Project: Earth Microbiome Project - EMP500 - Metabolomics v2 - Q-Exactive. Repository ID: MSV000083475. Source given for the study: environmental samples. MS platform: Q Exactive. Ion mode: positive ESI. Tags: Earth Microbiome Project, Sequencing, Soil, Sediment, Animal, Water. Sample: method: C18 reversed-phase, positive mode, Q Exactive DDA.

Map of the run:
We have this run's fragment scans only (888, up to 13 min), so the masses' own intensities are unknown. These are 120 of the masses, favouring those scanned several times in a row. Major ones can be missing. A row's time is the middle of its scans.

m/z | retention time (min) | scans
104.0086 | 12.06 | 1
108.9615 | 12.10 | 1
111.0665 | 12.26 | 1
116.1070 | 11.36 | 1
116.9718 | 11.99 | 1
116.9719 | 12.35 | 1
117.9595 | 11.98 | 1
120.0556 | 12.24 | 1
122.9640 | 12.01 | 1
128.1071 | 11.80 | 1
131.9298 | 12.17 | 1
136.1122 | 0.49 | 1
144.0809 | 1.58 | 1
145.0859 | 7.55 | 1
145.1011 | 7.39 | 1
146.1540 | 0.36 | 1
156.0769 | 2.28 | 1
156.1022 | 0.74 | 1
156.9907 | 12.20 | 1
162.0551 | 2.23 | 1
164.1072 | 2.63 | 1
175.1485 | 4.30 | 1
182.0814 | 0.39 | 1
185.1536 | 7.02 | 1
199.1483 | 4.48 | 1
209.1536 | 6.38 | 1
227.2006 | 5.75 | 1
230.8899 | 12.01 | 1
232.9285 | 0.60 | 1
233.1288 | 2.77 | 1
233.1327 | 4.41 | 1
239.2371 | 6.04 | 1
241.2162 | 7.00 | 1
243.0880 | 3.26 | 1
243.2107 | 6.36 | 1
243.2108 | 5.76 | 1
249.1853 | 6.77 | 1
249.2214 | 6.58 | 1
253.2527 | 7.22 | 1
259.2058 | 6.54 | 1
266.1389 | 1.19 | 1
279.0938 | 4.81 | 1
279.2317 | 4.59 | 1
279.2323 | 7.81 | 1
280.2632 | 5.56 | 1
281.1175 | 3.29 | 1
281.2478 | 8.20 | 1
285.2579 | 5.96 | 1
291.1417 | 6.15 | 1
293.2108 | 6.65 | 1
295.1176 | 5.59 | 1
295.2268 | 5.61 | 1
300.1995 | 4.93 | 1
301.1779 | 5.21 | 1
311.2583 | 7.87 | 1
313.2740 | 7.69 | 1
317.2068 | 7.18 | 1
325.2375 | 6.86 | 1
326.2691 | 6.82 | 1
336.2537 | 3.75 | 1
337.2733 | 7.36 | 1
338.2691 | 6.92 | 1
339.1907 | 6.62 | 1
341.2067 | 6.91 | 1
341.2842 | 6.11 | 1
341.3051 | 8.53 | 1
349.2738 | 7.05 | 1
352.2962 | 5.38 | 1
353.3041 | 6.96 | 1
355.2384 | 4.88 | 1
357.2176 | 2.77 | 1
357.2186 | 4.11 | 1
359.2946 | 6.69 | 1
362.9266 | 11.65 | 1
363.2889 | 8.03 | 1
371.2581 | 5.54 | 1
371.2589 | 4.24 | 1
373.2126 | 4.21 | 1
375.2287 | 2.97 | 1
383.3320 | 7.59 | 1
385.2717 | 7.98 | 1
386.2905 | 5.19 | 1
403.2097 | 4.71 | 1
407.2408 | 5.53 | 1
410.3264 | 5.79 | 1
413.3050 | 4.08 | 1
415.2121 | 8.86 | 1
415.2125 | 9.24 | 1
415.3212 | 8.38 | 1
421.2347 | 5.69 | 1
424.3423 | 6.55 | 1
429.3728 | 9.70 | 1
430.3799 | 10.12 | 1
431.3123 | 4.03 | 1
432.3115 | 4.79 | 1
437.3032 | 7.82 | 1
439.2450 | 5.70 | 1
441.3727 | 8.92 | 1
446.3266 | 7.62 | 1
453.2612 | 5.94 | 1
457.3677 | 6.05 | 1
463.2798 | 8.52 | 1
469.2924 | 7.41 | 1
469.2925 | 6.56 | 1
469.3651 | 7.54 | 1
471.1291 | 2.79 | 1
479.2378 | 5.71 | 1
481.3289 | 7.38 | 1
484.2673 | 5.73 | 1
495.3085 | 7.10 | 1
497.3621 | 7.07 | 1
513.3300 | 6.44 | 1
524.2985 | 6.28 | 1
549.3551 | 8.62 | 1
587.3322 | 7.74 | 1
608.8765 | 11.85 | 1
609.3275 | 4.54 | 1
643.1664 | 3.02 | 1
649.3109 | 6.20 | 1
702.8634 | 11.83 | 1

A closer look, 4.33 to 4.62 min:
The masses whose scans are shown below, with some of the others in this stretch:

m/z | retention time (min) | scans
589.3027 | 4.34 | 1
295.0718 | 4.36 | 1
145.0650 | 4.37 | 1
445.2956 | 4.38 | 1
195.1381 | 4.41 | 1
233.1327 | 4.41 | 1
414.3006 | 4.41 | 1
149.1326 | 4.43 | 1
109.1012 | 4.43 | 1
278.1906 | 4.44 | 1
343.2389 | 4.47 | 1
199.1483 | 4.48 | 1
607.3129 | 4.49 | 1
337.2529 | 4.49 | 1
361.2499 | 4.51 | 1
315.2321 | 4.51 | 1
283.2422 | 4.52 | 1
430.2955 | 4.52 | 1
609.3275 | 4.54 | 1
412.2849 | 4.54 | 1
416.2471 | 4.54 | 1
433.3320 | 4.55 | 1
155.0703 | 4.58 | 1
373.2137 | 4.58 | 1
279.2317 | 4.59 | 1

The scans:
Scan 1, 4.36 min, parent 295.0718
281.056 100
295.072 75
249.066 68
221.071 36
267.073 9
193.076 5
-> Composition C16H11N2O4+; not identified further. (p = 0.99).
Assigned peaks:
- m/z 193.076 C13H9N2+
- m/z 221.071 C14H9N2O+ (loss of C2H2O3)
- m/z 249.066 C15H9N2O2+ (loss of CH2O2)
- m/z 281.056 C15H9N2O4+ (loss of CH2)
- m/z 295.072 C16H11N2O4+ (precursor)

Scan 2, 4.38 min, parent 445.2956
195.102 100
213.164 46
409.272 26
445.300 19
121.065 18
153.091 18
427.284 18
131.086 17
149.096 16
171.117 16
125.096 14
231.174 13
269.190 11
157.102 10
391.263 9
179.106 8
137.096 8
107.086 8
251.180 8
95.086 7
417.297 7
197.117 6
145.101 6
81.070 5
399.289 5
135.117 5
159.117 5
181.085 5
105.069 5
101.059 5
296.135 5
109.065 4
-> Composition C27H41O5+; not identified further. (p = 0.99).
Assigned peaks:
- m/z 81.070 C6H9+
- m/z 95.086 C7H11+
- m/z 101.059 C5H9O2+
- m/z 105.069 C8H9+
- m/z 107.086 C8H11+
- m/z 109.065 C7H9O+
- m/z 121.065 C8H9O+
- m/z 125.096 C8H13O+
- m/z 131.086 C10H11+
- m/z 135.117 C10H15+
- m/z 137.096 C9H13O+
- m/z 145.101 C11H13+
- m/z 149.096 C10H13O+
- m/z 153.091 C9H13O2+
- m/z 157.102 C12H13+
- m/z 159.117 C12H15+
- m/z 171.117 C13H15+
- m/z 179.106 C11H15O2+
- m/z 181.085 C10H13O3+
- m/z 195.102 C11H15O3+
- m/z 197.117 C11H17O3+
- m/z 213.164 C16H21+
- m/z 231.174 C16H23O+
- m/z 251.180 C19H23+
- m/z 269.190 C19H25O+
- m/z 391.263 C27H35O2+ (loss of 3 H2O)
- m/z 399.289 C26H39O3+ (loss of CH2O2)
- m/z 427.284 C27H39O4+ (loss of H2O)
- m/z 445.300 C27H41O5+ (precursor)

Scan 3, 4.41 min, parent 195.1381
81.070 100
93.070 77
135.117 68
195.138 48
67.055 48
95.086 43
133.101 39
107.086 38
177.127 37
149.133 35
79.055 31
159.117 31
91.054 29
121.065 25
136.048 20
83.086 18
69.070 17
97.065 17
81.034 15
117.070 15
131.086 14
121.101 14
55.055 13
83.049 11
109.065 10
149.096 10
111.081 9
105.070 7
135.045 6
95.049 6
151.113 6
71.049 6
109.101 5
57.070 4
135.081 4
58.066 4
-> Composition C12H19O2+; not identified further. (p = 1.00).
Assigned peaks:
- m/z 55.055 C4H7+
- m/z 57.070 C4H9+
- m/z 67.055 C5H7+
- m/z 69.070 C5H9+
- m/z 71.049 C4H7O+
- m/z 79.055 C6H7+
- m/z 81.034 C5H5O+
- m/z 81.070 C6H9+
- m/z 83.049 C5H7O+
- m/z 83.086 C6H11+
- m/z 91.054 C7H7+
- m/z 93.070 C7H9+
- m/z 95.049 C6H7O+
- m/z 95.086 C7H11+
- m/z 97.065 C6H9O+ (loss of C6H10O)
- m/z 105.070 C8H9+ (loss of C4H10O2)
- m/z 107.086 C8H11+ (loss of C4H8O2)
- m/z 109.065 C7H9O+ (loss of C5H10O)
- m/z 109.101 C8H13+ (loss of C4H6O2)
- m/z 111.081 C7H11O+ (loss of C5H8O)
- m/z 117.070 C9H9+
- m/z 121.065 C8H9O+ (loss of C4H10O)
- m/z 121.101 C9H13+ (loss of C3H6O2)
- m/z 131.086 C10H11+
- m/z 133.101 C10H13+ (loss of C2H6O2)
- m/z 135.081 C9H11O+ (loss of C3H8O)
- m/z 135.117 C10H15+ (loss of C2H4O2)
- m/z 149.096 C10H13O+ (loss of C2H6O)
- m/z 149.133 C11H17+ (loss of CH2O2)
- m/z 151.113 C10H15O+ (loss of C2H4O)
- m/z 159.117 C12H15+ (loss of 2 H2O)
- m/z 177.127 C12H17O+ (loss of H2O)
- m/z 195.138 C12H19O2+ (precursor)

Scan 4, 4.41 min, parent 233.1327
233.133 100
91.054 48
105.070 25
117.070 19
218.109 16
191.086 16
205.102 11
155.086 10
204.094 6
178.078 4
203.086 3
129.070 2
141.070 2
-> Composition C18H17+; not identified further. (p = 1.00).
Assigned peaks:
- m/z 91.054 C7H7+
- m/z 105.070 C8H9+
- m/z 117.070 C9H9+
- m/z 129.070 C10H9+
- m/z 141.070 C11H9+ (loss of C7H8)
- m/z 155.086 C12H11+ (loss of C6H6)
- m/z 191.086 C15H11+ (loss of C3H6)
- m/z 203.086 C16H11+ (loss of C2H6)
- m/z 204.094 C16H12+•
- m/z 205.102 C16H13+ (loss of C2H4)
- m/z 218.109 C17H14+•
- m/z 233.133 C18H17+ (precursor)

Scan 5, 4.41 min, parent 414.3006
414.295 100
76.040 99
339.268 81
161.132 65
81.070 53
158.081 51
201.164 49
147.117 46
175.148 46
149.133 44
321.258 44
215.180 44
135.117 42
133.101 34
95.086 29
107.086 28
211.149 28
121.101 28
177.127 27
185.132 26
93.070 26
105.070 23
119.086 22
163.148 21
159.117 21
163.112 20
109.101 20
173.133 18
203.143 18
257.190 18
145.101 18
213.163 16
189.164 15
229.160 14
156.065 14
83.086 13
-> Composition C26H40NO3+; not identified further. (p = 1.00).
Assigned peaks:
- m/z 76.040 C2H6NO2+
- m/z 81.070 C6H9+
- m/z 83.086 C6H11+
- m/z 93.070 C7H9+
- m/z 95.086 C7H11+
- m/z 105.070 C8H9+
- m/z 107.086 C8H11+
- m/z 109.101 C8H13+
- m/z 119.086 C9H11+
- m/z 121.101 C9H13+
- m/z 133.101 C10H13+
- m/z 135.117 C10H15+
- m/z 145.101 C11H13+
- m/z 147.117 C11H15+
- m/z 149.133 C11H17+
- m/z 158.081 C7H12NO3+
- m/z 159.117 C12H15+
- m/z 161.132 C12H17+
- m/z 163.112 C11H15O+
- m/z 163.148 C12H19+
- m/z 173.133 C13H17+
- m/z 175.148 C13H19+
- m/z 177.127 C12H17O+
- m/z 185.132 C14H17+
- m/z 189.164 C14H21+
- m/z 201.164 C15H21+
- m/z 203.143 C14H19O+
- m/z 213.163 C16H21+
- m/z 215.180 C16H23+
- m/z 257.190 C18H25O+
- m/z 321.258 C24H33+ (loss of C2H7NO3)
- m/z 339.268 C24H35O+ (loss of C2H5NO2)

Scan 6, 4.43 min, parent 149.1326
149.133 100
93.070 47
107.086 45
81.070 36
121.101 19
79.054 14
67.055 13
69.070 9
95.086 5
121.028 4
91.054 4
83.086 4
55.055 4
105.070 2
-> Composition C11H17+; not identified further. (p = 1.00).
Assigned peaks:
- m/z 55.055 C4H7+ (loss of C7H10)
- m/z 67.055 C5H7+ (loss of C6H10)
- m/z 69.070 C5H9+ (loss of C6H8)
- m/z 79.054 C6H7+ (loss of C5H10)
- m/z 81.070 C6H9+ (loss of C5H8)
- m/z 83.086 C6H11+ (loss of C5H6)
- m/z 91.054 C7H7+ (loss of C4H10)
- m/z 93.070 C7H9+ (loss of C4H8)
- m/z 95.086 C7H11+ (loss of C4H6)
- m/z 105.070 C8H9+ (loss of C3H8)
- m/z 107.086 C8H11+ (loss of C3H6)
- m/z 121.101 C9H13+ (loss of C2H4)
- m/z 149.133 C11H17+ (precursor)

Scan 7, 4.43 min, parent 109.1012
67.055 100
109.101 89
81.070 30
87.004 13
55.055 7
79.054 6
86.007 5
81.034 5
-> Composition C8H13+; not identified further. (p = 1.00).
Assigned peaks:
- m/z 55.055 C4H7+ (loss of C4H6)
- m/z 67.055 C5H7+ (loss of C3H6)
- m/z 79.054 C6H7+ (loss of C2H6)
- m/z 81.070 C6H9+ (loss of C2H4)
- m/z 109.101 C8H13+ (precursor)

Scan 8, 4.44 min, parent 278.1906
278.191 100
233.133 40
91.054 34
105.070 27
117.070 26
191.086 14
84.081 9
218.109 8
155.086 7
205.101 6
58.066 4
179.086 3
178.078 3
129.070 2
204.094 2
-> Putatively Amitriptyline (C20H23N, [M+H]+): c12ccccc1C(=CCCN(C)C)c1ccccc1CC2 Isomers are not excluded.
Assigned peaks:
- m/z 58.066 C3H8N+ dimethyliminium
- m/z 84.081 C5H10N+
- m/z 91.054 C7H7+ benzyl/tropylium
- m/z 105.070 C8H9+
- m/z 117.070 C9H9+
- m/z 129.070 C10H9+
- m/z 155.086 C12H11+
- m/z 179.086 C14H11+ (loss of C6H13N)
- m/z 191.086 C15H11+ (loss of C5H13N)
- m/z 205.101 C16H13+ (*C=C1c2ccccc2CCc2ccccc21)
- m/z 218.109 C17H14+•
- m/z 233.133 C18H17+ (loss of C2H7N)
- m/z 278.191 C20H24N+ (precursor)

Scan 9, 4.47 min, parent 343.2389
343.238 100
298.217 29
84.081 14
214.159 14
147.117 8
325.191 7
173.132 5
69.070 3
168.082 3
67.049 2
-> Precursor loses CH3NO to 298.217. By mass alone: 173.132 C13H17+, 147.117 C11H15+, 84.081 C5H10N+, 69.070 C5H9+. Commonly read as 84.081 (lysine or pipecolate immonium), though other structures fit. Ranked ion formulas (unconfirmed): C21H31N2O2+, score 0.38.

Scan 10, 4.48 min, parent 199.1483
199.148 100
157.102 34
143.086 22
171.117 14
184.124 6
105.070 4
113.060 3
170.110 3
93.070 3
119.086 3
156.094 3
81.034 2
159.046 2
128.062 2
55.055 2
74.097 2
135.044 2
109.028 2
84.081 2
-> Composition C15H19+; not identified further. (p = 1.00).
Assigned peaks:
- m/z 55.055 C4H7+
- m/z 93.070 C7H9+
- m/z 105.070 C8H9+ (loss of C7H10)
- m/z 119.086 C9H11+ (loss of C6H8)
- m/z 143.086 C11H11+ (loss of C4H8)
- m/z 157.102 C12H13+ (loss of C3H6)
- m/z 171.117 C13H15+ (loss of C2H4)
- m/z 184.124 C14H16+•
- m/z 199.148 C15H19+ (precursor)

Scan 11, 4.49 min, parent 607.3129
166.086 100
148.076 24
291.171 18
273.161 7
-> Composition C33H43N4O7+; not identified further. (p = 0.97).
Assigned peaks:
- m/z 148.076 C9H10NO+
- m/z 166.086 C9H12NO2+
- m/z 273.161 C16H21N2O2+
- m/z 291.171 C16H23N2O3+

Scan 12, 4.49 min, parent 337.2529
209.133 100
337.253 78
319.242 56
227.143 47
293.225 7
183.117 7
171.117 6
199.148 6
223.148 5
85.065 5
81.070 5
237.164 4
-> Ion formula probably C24H33O+. (p = 0.84).
Assigned peaks:
- m/z 81.070 C6H9+
- m/z 85.065 C5H9O+
- m/z 171.117 C13H15+
- m/z 183.117 C14H15+
- m/z 199.148 C15H19+
- m/z 209.133 C16H17+
- m/z 223.148 C17H19+
- m/z 227.143 C16H19O+
- m/z 237.164 C18H21+
- m/z 319.242 C24H31+ (loss of H2O)
- m/z 337.253 C24H33O+ (precursor)

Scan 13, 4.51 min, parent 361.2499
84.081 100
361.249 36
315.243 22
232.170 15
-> Precursor loses CH2O2 to 315.243. Ranked ion formulas (unconfirmed): C21H33N2O3+, score 0.62. If right, neutral C21H32N2O3, [M+H]+. If C21H33N2O3+: assigned ions: 315.243 C20H31N2O+, 232.170 C15H22NO+, 84.081 C5H10N+.

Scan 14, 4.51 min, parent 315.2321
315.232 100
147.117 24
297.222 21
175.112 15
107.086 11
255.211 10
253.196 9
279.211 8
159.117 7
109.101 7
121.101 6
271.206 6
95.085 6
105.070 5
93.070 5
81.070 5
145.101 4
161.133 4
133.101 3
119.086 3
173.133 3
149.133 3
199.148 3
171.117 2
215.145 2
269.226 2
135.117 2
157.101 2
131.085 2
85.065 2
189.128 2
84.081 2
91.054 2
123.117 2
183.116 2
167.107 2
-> Composition C21H31O2+; not identified further. (p = 1.00).
Assigned peaks:
- m/z 81.070 C6H9+
- m/z 85.065 C5H9O+
- m/z 91.054 C7H7+
- m/z 93.070 C7H9+
- m/z 95.085 C7H11+
- m/z 105.070 C8H9+
- m/z 107.086 C8H11+
- m/z 109.101 C8H13+
- m/z 119.086 C9H11+
- m/z 121.101 C9H13+
- m/z 123.117 C9H15+
- m/z 131.085 C10H11+
- m/z 133.101 C10H13+
- m/z 135.117 C10H15+
- m/z 145.101 C11H13+
- m/z 147.117 C11H15+
- m/z 149.133 C11H17+
- m/z 157.101 C12H13+
- m/z 159.117 C12H15+
- m/z 161.133 C12H17+
- m/z 167.107 C10H15O2+
- m/z 171.117 C13H15+
- m/z 173.133 C13H17+
- m/z 175.112 C12H15O+
- m/z 183.116 C14H15+
- m/z 189.128 C13H17O+
- m/z 199.148 C15H19+
- m/z 253.196 C19H25+ (loss of C2H6O2)
- m/z 255.211 C19H27+ (loss of C2H4O2)
- m/z 269.226 C20H29+ (loss of CH2O2)
- m/z 271.206 C19H27O+ (loss of C2H4O)
- m/z 279.211 C21H27+ (loss of 2 H2O)
- m/z 297.222 C21H29O+ (loss of H2O)
- m/z 315.232 C21H31O2+ (precursor)

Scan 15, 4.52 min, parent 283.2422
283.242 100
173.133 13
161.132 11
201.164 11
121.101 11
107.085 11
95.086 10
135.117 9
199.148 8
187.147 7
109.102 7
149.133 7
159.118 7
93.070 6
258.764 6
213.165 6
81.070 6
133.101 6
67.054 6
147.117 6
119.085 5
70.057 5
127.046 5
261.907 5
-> Composition C21H31+; not identified further. (p = 0.95).
Possible structures for C21H34O2 [M+H-2H2O]+ (probability):
- 0.15 C=CC1CCC2C3C(O)CC4CC(O)CCC4(C)C3CCC12C
- 0.09 C=CC1CCC2C3CCC4CC(O)CCC4(C)C3CC(O)C12C
- 0.76 other
Assigned peaks:
- m/z 67.054 C5H7+
- m/z 81.070 C6H9+
- m/z 93.070 C7H9+
- m/z 95.086 C7H11+
- m/z 107.085 C8H11+
- m/z 109.102 C8H13+
- m/z 119.085 C9H11+
- m/z 121.101 C9H13+
- m/z 133.101 C10H13+
- m/z 135.117 C10H15+
- m/z 147.117 C11H15+
- m/z 149.133 C11H17+
- m/z 159.118 C12H15+
- m/z 161.132 C12H17+
- m/z 173.133 C13H17+
- m/z 187.147 C14H19+ (loss of C7H12)
- m/z 199.148 C15H19+ (loss of C6H12)
- m/z 201.164 C15H21+ (loss of C6H10)
- m/z 213.165 C16H21+ (loss of C5H10)
- m/z 283.242 C21H31+ (precursor)

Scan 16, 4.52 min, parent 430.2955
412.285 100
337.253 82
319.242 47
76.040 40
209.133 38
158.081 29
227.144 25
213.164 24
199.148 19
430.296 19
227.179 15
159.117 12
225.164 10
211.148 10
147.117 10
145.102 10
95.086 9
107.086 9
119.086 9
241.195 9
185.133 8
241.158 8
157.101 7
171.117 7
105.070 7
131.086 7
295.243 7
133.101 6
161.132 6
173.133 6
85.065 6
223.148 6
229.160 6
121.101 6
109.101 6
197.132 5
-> [M+H-2H2O]+, C26H43NO6, CC(CCC(=O)NCC(=O)O)C1CCC2C3C(O)CC4CC(O)CCC4(C)C3CC(O)C12C, glycocholic acid [level 2] Regioisomers cannot be ruled out by MS2.
Assigned peaks:
- m/z 76.040 C2H6NO2+
- m/z 85.065 C5H9O+
- m/z 95.086 C7H11+
- m/z 105.070 C8H9+
- m/z 107.086 C8H11+
- m/z 109.101 C8H13+
- m/z 119.086 C9H11+
- m/z 121.101 C9H13+
- m/z 131.086 C10H11+
- m/z 133.101 C10H13+
- m/z 145.102 C11H13+
- m/z 147.117 C11H15+
- m/z 157.101 C12H13+
- m/z 158.081 C7H12NO3+ (*C(C)CCC(=O)NCC(=O)O)
- m/z 159.117 C12H15+
- m/z 161.132 C12H17+
- m/z 171.117 C13H15+
- m/z 173.133 C13H17+
- m/z 185.133 C14H17+
- m/z 197.132 C15H17+
- m/z 199.148 C15H19+
- m/z 209.133 C16H17+
- m/z 211.148 C16H19+
- m/z 213.164 C16H21+
- m/z 223.148 C17H19+
- m/z 225.164 C17H21+
- m/z 227.144 C16H19O+
- m/z 227.179 C17H23+
- m/z 229.160 C16H21O+
- m/z 241.158 C17H21O+
- m/z 241.195 C18H25+
- m/z 295.243 C22H31+
- m/z 319.242 C24H31+
- m/z 337.253 C24H33O+ (loss of C2H7NO3)
- m/z 412.285 C26H38NO3+ (loss of H2O)
- m/z 430.296 C26H40NO4+ (precursor)

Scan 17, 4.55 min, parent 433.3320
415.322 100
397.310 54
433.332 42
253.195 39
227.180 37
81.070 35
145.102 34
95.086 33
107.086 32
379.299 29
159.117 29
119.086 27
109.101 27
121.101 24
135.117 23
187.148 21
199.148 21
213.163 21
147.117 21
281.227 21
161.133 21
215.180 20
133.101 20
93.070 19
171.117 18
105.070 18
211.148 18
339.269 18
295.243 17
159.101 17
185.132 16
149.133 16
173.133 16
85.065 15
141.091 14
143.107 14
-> Composition C27H45O4+; not identified further. (p = 1.00). Likely class: Steroids and steroid derivatives.
Assigned peaks:
- m/z 81.070 C6H9+
- m/z 85.065 C5H9O+
- m/z 93.070 C7H9+
- m/z 95.086 C7H11+
- m/z 105.070 C8H9+
- m/z 107.086 C8H11+
- m/z 109.101 C8H13+
- m/z 119.086 C9H11+
- m/z 121.101 C9H13+
- m/z 133.101 C10H13+
- m/z 135.117 C10H15+
- m/z 141.091 C8H13O2+
- m/z 143.107 C8H15O2+
- m/z 145.102 C11H13+
- m/z 147.117 C11H15+
- m/z 149.133 C11H17+
- m/z 159.101 C8H15O3+
- m/z 159.117 C12H15+
- m/z 161.133 C12H17+
- m/z 171.117 C13H15+
- m/z 173.133 C13H17+
- m/z 185.132 C14H17+
- m/z 187.148 C14H19+
- m/z 199.148 C15H19+
- m/z 211.148 C16H19+
- m/z 213.163 C16H21+
- m/z 215.180 C16H23+
- m/z 227.180 C17H23+
- m/z 339.269 C24H35O+
- m/z 379.299 C27H39O+ (loss of 3 H2O)
- m/z 397.310 C27H41O2+ (loss of 2 H2O)
- m/z 415.322 C27H43O3+ (loss of H2O)
- m/z 433.332 C27H45O4+ (precursor)

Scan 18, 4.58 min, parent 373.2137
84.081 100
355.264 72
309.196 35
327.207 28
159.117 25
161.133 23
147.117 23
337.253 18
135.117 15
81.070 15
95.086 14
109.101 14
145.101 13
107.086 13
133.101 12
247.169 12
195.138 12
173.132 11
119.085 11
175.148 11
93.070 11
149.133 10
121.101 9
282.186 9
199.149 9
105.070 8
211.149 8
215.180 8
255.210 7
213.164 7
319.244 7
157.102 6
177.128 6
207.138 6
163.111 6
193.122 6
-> By mass alone: 173.132 C13H17+, 163.111 C11H15O+, 161.133 C12H17+, 159.117 C12H15+, 157.102 C12H13+, 149.133 C11H17+, 147.117 C11H15+, 145.101 C11H13+, 135.117 C10H15+, 133.101 C10H13+, 121.101 C9H13+, 119.085 C9H11+, 109.101 C8H13+, 107.086 C8H11+, 105.070 C8H9+, 95.086 C7H11+, 93.070 C7H9+, 84.081 C5H10N+, 81.070 C6H9+. Commonly read as 84.081 (lysine or pipecolate immonium), though other structures fit.

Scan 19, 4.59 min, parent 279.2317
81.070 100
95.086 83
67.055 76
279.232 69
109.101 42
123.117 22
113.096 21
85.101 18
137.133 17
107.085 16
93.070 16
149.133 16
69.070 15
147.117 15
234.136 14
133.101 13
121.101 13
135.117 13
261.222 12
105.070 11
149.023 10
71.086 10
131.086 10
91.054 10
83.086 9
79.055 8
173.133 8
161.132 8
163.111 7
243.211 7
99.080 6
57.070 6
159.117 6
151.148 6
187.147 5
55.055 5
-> Composition C18H31O2+; not identified further. (p = 1.00).
Assigned peaks:
- m/z 55.055 C4H7+
- m/z 57.070 C4H9+
- m/z 67.055 C5H7+
- m/z 69.070 C5H9+
- m/z 71.086 C5H11+
- m/z 79.055 C6H7+
- m/z 81.070 C6H9+
- m/z 83.086 C6H11+
- m/z 85.101 C6H13+
- m/z 91.054 C7H7+
- m/z 93.070 C7H9+
- m/z 95.086 C7H11+
- m/z 99.080 C6H11O+
- m/z 105.070 C8H9+
- m/z 107.085 C8H11+
- m/z 109.101 C8H13+
- m/z 113.096 C7H13O+
- m/z 121.101 C9H13+
- m/z 123.117 C9H15+
- m/z 131.086 C10H11+
- m/z 133.101 C10H13+
- m/z 135.117 C10H15+
- m/z 137.133 C10H17+
- m/z 147.117 C11H15+
- m/z 149.133 C11H17+
- m/z 151.148 C11H19+
- m/z 161.132 C12H17+
- m/z 163.111 C11H15O+
- m/z 243.211 C18H27+ (loss of 2 H2O)
- m/z 261.222 C18H29O+ (loss of H2O)
- m/z 279.232 C18H31O2+ (precursor)

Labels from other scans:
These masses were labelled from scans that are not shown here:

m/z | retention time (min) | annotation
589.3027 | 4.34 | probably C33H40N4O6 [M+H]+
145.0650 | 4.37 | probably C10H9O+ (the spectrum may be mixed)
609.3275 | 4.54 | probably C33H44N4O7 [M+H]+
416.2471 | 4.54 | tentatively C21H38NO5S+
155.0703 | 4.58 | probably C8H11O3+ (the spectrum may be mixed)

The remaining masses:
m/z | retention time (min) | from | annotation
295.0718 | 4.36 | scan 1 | C16H11N2O4+
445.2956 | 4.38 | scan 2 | C27H41O5+
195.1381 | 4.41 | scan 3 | C12H19O2+
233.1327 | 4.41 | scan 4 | C18H17+
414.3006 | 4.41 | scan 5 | C26H40NO3+
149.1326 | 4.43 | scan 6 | C11H17+
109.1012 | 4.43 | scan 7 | C8H13+
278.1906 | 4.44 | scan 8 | putatively Amitriptyline, C20H23N [M+H]+
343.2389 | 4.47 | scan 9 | unknown
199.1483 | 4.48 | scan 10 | C15H19+
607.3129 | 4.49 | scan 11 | C33H43N4O7+
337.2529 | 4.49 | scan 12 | tentatively C24H33O+
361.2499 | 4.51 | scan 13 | unknown
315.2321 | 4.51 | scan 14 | C21H31O2+
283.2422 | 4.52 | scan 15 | C21H31+
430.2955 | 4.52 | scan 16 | putatively glycocholic acid, C26H43NO6 [M+H-2H2O]+
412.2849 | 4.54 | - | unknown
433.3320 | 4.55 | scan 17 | C27H45O4+
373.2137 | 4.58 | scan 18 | unknown
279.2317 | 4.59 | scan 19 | C18H31O2+